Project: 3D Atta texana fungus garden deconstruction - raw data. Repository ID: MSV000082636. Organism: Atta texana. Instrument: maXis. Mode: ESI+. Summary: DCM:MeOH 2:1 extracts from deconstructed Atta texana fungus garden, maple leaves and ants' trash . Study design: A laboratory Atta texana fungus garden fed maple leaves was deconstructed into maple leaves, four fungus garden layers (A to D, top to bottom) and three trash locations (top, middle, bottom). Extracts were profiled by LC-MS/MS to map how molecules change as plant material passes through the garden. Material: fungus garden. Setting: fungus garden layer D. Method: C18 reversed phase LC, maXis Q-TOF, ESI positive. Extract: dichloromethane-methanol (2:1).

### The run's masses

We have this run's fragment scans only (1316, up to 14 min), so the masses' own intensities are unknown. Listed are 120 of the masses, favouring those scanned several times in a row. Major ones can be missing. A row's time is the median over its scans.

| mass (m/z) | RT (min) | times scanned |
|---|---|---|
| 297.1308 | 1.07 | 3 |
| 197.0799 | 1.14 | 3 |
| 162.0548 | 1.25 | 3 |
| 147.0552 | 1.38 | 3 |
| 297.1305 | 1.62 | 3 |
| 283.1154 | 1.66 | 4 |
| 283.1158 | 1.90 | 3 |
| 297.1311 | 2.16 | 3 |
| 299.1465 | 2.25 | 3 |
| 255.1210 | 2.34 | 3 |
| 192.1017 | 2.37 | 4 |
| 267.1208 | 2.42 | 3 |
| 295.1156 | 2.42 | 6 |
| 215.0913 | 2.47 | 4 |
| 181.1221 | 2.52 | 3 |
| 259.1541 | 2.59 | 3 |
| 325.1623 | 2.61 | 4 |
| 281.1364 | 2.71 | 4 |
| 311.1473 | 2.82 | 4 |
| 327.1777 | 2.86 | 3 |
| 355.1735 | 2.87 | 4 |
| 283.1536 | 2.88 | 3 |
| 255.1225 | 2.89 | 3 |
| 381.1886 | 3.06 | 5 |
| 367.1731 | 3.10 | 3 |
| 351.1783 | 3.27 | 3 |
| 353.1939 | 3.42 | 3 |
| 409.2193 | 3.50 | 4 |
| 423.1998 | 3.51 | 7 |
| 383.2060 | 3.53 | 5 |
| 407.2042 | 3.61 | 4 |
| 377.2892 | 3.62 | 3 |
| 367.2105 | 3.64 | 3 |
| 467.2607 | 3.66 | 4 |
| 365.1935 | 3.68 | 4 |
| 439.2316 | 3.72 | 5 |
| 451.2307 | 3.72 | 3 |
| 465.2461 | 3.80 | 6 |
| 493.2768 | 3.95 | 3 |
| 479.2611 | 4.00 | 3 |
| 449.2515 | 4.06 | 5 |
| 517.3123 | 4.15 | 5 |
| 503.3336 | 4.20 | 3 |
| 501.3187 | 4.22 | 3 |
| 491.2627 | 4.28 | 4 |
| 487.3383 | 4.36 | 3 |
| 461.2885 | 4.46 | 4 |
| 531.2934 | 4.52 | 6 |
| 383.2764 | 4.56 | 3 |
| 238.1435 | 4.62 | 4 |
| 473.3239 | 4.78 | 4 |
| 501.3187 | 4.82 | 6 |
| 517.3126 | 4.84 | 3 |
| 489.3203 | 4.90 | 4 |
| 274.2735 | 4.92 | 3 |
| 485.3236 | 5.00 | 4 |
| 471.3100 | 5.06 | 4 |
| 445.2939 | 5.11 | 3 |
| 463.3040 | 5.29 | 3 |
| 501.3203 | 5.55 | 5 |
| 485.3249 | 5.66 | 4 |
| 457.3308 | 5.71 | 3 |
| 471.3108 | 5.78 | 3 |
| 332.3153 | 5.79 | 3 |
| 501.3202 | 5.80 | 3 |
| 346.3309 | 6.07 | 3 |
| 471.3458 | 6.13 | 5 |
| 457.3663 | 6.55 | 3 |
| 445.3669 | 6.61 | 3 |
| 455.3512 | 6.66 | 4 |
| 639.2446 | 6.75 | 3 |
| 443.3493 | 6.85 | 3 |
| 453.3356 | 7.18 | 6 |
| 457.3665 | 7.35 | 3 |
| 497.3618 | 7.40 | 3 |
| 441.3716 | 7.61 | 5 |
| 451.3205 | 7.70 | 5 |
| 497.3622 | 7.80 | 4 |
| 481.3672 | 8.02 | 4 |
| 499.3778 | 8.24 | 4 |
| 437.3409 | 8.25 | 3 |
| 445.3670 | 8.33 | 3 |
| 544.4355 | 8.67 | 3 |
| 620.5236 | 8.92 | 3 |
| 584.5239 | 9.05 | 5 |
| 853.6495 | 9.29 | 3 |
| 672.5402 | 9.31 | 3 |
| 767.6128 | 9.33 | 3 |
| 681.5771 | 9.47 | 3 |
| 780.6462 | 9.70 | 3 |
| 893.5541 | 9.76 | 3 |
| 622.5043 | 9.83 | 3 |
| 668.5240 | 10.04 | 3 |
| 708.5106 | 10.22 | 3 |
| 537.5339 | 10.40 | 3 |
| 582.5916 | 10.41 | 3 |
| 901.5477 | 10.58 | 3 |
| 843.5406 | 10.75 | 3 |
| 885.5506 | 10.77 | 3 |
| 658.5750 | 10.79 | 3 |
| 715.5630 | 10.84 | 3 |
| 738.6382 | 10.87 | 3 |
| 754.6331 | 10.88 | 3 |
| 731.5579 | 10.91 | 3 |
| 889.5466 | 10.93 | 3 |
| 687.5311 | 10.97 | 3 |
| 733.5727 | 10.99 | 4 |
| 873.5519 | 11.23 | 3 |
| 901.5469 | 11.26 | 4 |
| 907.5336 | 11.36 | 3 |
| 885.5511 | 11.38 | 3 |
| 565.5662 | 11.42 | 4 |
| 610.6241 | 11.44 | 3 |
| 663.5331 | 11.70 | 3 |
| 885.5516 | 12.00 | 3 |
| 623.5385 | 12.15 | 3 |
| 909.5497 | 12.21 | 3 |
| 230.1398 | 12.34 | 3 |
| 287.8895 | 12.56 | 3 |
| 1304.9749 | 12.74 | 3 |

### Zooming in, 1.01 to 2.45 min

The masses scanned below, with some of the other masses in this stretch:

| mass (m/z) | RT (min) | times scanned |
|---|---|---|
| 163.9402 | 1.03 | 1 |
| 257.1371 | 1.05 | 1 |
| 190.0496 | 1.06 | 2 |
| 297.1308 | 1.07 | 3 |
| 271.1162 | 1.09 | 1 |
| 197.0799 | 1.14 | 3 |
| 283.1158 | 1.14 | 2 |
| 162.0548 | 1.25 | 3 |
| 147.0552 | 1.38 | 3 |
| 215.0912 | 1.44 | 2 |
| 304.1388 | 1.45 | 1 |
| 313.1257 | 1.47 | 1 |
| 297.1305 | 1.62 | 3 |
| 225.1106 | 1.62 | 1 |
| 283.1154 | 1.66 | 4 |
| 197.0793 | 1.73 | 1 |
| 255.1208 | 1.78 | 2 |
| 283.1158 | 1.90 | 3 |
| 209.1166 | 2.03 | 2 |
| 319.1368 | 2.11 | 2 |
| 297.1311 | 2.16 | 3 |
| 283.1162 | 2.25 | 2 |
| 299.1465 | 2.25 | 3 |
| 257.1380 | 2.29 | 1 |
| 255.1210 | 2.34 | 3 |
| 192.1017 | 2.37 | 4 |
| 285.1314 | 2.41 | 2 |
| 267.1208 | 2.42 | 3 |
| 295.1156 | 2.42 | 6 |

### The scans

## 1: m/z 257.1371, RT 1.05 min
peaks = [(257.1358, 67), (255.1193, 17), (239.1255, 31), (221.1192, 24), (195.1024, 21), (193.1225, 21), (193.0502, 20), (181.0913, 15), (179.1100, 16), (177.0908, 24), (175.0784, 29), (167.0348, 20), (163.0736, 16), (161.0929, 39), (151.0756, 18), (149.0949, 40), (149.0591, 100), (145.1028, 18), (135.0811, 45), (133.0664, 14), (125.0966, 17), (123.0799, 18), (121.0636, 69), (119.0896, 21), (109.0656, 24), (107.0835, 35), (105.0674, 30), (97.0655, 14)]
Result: Mass differences fit H2O to 239.1255. Fragments with one fitting formula: 125.0966 C8H13O+.

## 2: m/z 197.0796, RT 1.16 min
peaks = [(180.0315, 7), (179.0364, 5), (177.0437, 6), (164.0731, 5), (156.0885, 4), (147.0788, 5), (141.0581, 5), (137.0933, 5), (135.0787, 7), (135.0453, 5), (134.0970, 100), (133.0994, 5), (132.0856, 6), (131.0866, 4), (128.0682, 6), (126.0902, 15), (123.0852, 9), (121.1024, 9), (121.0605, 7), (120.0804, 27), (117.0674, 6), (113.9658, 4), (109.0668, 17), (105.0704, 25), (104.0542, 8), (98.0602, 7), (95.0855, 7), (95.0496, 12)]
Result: Fragments with one fitting formula: 120.0804 C8H10N+, 105.0704 C8H9+, 95.0855 C7H11+, 95.0496 C6H7O+.

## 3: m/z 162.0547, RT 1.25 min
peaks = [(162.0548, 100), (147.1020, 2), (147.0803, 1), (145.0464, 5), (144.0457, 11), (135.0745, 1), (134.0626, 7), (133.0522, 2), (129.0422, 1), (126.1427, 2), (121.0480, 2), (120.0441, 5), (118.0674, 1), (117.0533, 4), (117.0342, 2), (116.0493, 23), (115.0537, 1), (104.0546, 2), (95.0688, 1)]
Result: C9H8NO2+; most likely C9H7NO2 as [M+H]+. No structure assigned. This scan alone may not settle the call. Confidence 0.92.
Possible structures for C9H7NO2 [M+H]+ (probability):
  2,8-Quinolinediol, O=c1ccc2cccc(O)c2[nH]1: 26%
  3-hydroxy-1H-quinolin-2-one, O=c1[nH]c2ccccc2cc1O: 7%
  2,4-Quinolinediol, Oc1cc(O)c2ccccc2n1: 4%
  something else: 63%
Assigned peaks:
  162.0548: precursor
  120.0441: C7H6NO+ loss of C2H2O
  117.0342: C8H5O+ loss of CH3NO
  116.0493: C8H6N+ loss of CH2O2

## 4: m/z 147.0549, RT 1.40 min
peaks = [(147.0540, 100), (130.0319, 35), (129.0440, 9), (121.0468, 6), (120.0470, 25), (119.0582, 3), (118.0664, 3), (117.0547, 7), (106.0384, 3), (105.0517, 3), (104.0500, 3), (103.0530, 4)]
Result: Ion formula C8H7N2O+; adduct and structure open. This scan alone may not settle the call.

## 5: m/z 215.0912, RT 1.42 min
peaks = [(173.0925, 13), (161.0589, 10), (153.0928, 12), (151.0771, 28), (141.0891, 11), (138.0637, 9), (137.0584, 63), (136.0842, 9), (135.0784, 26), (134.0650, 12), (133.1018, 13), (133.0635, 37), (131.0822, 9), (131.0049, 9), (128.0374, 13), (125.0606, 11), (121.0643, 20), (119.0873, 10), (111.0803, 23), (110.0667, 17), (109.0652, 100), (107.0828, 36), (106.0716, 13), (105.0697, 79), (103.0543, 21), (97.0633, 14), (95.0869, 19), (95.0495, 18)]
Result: Best ion formula, uncertain: C10H15O5+.

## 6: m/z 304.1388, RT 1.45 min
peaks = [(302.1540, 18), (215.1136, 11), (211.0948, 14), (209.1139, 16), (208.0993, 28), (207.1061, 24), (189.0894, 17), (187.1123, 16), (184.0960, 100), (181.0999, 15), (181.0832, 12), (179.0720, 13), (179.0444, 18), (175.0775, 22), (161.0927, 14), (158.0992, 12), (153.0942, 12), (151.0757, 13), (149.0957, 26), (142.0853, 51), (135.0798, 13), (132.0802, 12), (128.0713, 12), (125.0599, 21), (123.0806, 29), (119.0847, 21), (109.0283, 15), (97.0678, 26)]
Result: Best ion formula, uncertain: C13H22NO7+.

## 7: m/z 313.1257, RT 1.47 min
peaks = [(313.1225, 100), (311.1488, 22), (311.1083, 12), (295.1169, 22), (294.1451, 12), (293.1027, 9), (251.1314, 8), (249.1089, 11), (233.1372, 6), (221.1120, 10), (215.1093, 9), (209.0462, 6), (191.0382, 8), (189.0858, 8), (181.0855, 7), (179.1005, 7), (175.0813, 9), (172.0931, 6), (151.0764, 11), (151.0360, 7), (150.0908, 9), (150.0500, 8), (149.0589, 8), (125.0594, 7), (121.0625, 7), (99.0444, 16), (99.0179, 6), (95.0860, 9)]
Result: Mass differences fit CH2O2 + H2O to 249.1089. Fragments with one fitting formula: 99.0444 C5H7O2+, 95.0860 C7H11+.

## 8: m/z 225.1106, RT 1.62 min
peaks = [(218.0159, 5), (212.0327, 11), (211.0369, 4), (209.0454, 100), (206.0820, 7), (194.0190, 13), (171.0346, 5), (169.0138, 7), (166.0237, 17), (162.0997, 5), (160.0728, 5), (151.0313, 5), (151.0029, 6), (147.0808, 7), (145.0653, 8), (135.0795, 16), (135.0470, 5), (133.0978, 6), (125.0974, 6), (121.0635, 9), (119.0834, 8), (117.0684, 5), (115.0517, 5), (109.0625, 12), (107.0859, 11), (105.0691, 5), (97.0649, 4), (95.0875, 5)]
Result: Fragments with one fitting formula: 107.0859 C8H11+.

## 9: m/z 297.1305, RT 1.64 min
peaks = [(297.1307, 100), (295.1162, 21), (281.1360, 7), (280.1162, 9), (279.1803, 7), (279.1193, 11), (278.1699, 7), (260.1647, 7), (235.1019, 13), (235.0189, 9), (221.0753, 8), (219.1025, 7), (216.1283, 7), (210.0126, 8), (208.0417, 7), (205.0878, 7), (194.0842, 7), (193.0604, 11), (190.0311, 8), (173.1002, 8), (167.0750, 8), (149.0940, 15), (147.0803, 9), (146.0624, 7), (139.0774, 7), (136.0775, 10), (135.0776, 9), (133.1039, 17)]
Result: Mass differences fit H2O to 279.1193, C6H10O5 to 135.0776.

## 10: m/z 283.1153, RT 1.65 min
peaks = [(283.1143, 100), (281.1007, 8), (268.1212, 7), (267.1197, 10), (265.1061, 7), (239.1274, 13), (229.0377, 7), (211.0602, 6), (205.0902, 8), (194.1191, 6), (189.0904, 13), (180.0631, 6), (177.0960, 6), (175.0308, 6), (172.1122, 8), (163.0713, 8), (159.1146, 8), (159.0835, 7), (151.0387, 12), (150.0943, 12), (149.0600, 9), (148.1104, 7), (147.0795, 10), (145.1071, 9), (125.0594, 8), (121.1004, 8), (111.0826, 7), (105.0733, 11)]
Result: Best ion formula, uncertain: C12H20NaO6+. This scan alone may not settle the call.

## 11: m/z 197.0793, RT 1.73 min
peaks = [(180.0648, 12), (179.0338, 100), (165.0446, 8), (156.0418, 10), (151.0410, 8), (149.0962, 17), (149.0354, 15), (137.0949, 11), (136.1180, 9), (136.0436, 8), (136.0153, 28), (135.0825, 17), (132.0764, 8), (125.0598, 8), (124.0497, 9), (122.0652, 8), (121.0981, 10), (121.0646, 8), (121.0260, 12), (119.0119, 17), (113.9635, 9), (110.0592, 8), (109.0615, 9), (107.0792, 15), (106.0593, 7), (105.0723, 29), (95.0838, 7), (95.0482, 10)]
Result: Best ion formula, uncertain: C10H13O4+. This scan alone may not settle the call. Much of the strong signal is not assigned to this ion.

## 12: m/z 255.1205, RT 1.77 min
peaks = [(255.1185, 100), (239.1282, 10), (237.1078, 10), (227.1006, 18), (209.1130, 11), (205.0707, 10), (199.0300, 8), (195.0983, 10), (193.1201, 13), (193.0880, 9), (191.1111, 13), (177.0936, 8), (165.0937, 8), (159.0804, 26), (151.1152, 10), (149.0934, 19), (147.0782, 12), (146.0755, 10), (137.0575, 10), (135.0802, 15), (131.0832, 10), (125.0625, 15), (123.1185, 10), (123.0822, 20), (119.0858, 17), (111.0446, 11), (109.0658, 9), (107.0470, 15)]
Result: Best ion formula, uncertain: C11H20NaO5+.

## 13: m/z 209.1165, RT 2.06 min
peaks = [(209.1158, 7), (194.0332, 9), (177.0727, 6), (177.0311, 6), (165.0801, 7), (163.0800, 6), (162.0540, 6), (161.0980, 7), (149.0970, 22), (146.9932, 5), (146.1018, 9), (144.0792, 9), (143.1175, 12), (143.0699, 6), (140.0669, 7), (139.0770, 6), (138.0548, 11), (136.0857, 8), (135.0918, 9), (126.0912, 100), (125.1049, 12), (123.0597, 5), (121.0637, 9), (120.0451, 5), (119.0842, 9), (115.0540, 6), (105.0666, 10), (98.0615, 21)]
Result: Best ion formula, uncertain: C12H17O3+. Much of the strong signal is not assigned to this ion.

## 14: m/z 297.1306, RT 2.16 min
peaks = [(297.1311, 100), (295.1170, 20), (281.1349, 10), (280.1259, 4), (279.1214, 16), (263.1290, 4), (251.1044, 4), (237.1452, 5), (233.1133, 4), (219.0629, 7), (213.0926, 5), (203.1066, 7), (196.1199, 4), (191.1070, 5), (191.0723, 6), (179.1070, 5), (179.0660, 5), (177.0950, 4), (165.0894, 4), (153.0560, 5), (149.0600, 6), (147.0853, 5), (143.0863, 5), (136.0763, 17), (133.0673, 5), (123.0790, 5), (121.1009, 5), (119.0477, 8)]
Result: Mass differences fit H2O to 279.1214, C5H8O4 to 165.0894.

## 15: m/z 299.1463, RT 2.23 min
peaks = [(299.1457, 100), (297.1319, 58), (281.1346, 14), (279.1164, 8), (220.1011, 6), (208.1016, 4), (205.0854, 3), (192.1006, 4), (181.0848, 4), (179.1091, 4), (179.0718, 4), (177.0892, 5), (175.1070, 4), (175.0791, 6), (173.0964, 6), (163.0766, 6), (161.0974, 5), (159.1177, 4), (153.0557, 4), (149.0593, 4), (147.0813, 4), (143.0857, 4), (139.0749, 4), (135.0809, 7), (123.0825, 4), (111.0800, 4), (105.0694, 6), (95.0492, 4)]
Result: Best ion formula, uncertain: C13H24NaO6+. This scan alone may not settle the call.

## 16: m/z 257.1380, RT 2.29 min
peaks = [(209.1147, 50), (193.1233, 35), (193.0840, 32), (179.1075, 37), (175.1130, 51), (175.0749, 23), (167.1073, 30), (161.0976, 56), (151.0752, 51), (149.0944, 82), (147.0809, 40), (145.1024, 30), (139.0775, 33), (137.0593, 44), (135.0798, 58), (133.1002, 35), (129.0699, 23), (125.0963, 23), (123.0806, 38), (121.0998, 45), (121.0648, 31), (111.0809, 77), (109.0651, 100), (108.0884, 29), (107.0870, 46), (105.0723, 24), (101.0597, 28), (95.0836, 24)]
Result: Ion formula C13H21O5+; adduct and structure open. Confidence 0.97.
Assigned peaks:
  179.1075: C11H15O2+ loss of C2H6O3
  175.0749: C11H11O2+
  167.1073: C10H15O2+ loss of C3H6O3
  151.0752: C9H11O2+ loss of C4H10O3
  147.0809: C10H11O+
  137.0593: C8H9O2+ loss of C5H12O3
  135.0798: C9H11O+ loss of C4H10O4
  129.0699: C10H9+
  125.0963: C8H13O+ loss of C5H8O4
  123.0806: C8H11O+ loss of C5H10O4
  121.0648: C8H9O+ loss of C5H12O4
  111.0809: C7H11O+ loss of C6H10O4
  109.0651: C7H9O+ loss of C6H12O4
  101.0597: C5H9O2+ loss of C8H12O3

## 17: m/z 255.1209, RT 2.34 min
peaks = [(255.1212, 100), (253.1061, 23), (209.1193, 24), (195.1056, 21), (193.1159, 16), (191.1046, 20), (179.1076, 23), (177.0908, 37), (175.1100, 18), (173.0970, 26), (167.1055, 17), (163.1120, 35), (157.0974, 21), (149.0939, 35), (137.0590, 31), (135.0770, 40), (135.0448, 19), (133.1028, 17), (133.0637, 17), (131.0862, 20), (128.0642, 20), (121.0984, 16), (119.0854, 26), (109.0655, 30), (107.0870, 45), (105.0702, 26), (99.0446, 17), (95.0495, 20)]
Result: Mass differences fit CH2O2 + H2O to 191.1046. Fragments with one fitting formula: 131.0862 C10H11+, 119.0854 C9H11+, 105.0702 C8H9+, 99.0446 C5H7O2+.

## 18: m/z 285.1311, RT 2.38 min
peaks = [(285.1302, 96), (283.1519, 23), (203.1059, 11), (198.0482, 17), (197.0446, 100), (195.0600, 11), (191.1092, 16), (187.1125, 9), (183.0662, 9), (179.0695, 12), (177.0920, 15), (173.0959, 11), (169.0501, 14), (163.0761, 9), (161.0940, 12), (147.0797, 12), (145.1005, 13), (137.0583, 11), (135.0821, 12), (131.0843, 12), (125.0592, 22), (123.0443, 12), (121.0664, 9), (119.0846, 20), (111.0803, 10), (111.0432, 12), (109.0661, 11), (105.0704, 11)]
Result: Fragments with one fitting formula: 111.0803 C7H11O+, 105.0704 C8H9+.

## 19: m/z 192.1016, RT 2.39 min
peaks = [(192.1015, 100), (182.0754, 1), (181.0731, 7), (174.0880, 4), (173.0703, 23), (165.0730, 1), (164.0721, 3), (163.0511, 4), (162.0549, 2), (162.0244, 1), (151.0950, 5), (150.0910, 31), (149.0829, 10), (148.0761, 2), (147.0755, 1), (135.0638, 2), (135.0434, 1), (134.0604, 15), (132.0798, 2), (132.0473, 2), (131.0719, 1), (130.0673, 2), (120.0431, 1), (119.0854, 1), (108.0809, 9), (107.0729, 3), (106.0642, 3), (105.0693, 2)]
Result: Ion formula C11H14NO2+; adduct and structure open. Confidence 0.99.
Assigned peaks:
  192.1015: precursor
  162.0549: C9H8NO2+ loss of C2H6
  150.0910: C9H12NO+ loss of C2H2O
  149.0829: C9H11NO+•
  148.0761: C9H10NO+ loss of C2H4O
  134.0604: C8H8NO+ loss of C3H6O
  132.0798: C9H10N+ loss of C2H4O2
  119.0854: C9H11+ loss of C2H3NO2
  108.0809: C7H10N+ loss of C4H4O2
  107.0729: C7H9N+•
  106.0642: C7H8N+ loss of C4H6O2
  105.0693: C8H9+ loss of C3H5NO2

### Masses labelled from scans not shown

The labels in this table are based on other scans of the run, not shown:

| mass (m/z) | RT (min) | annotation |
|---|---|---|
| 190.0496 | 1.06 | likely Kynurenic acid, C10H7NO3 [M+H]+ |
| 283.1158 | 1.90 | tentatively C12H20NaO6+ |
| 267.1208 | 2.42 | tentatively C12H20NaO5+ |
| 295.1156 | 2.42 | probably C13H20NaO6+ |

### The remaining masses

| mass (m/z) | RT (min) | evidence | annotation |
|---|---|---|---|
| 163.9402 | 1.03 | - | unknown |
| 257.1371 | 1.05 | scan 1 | unknown |
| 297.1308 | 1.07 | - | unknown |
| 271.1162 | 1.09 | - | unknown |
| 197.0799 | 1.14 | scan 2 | unknown |
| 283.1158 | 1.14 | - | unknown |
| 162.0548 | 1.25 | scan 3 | probably C9H7NO2 [M+H]+ |
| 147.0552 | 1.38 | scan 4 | probably C8H7N2O+ |
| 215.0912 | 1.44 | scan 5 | tentatively C10H15O5+ |
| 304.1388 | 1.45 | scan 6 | tentatively C13H22NO7+ |
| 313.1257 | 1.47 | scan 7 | unknown |
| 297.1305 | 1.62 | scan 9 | unknown |
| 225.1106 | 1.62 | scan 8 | unknown |
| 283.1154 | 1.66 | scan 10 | tentatively C12H20NaO6+ |
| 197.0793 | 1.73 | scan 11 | tentatively C10H13O4+ (the spectrum may be mixed) |
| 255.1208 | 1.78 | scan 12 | tentatively C11H20NaO5+ |
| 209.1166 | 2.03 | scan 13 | tentatively C12H17O3+ (the spectrum may be mixed) |
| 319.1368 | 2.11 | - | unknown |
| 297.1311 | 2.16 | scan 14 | unknown |
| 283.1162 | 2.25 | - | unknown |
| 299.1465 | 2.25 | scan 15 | tentatively C13H24NaO6+ |
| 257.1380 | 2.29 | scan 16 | C13H21O5+ |
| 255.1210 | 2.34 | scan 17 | unknown |
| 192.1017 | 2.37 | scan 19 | C11H14NO2+ |
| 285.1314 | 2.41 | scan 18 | unknown |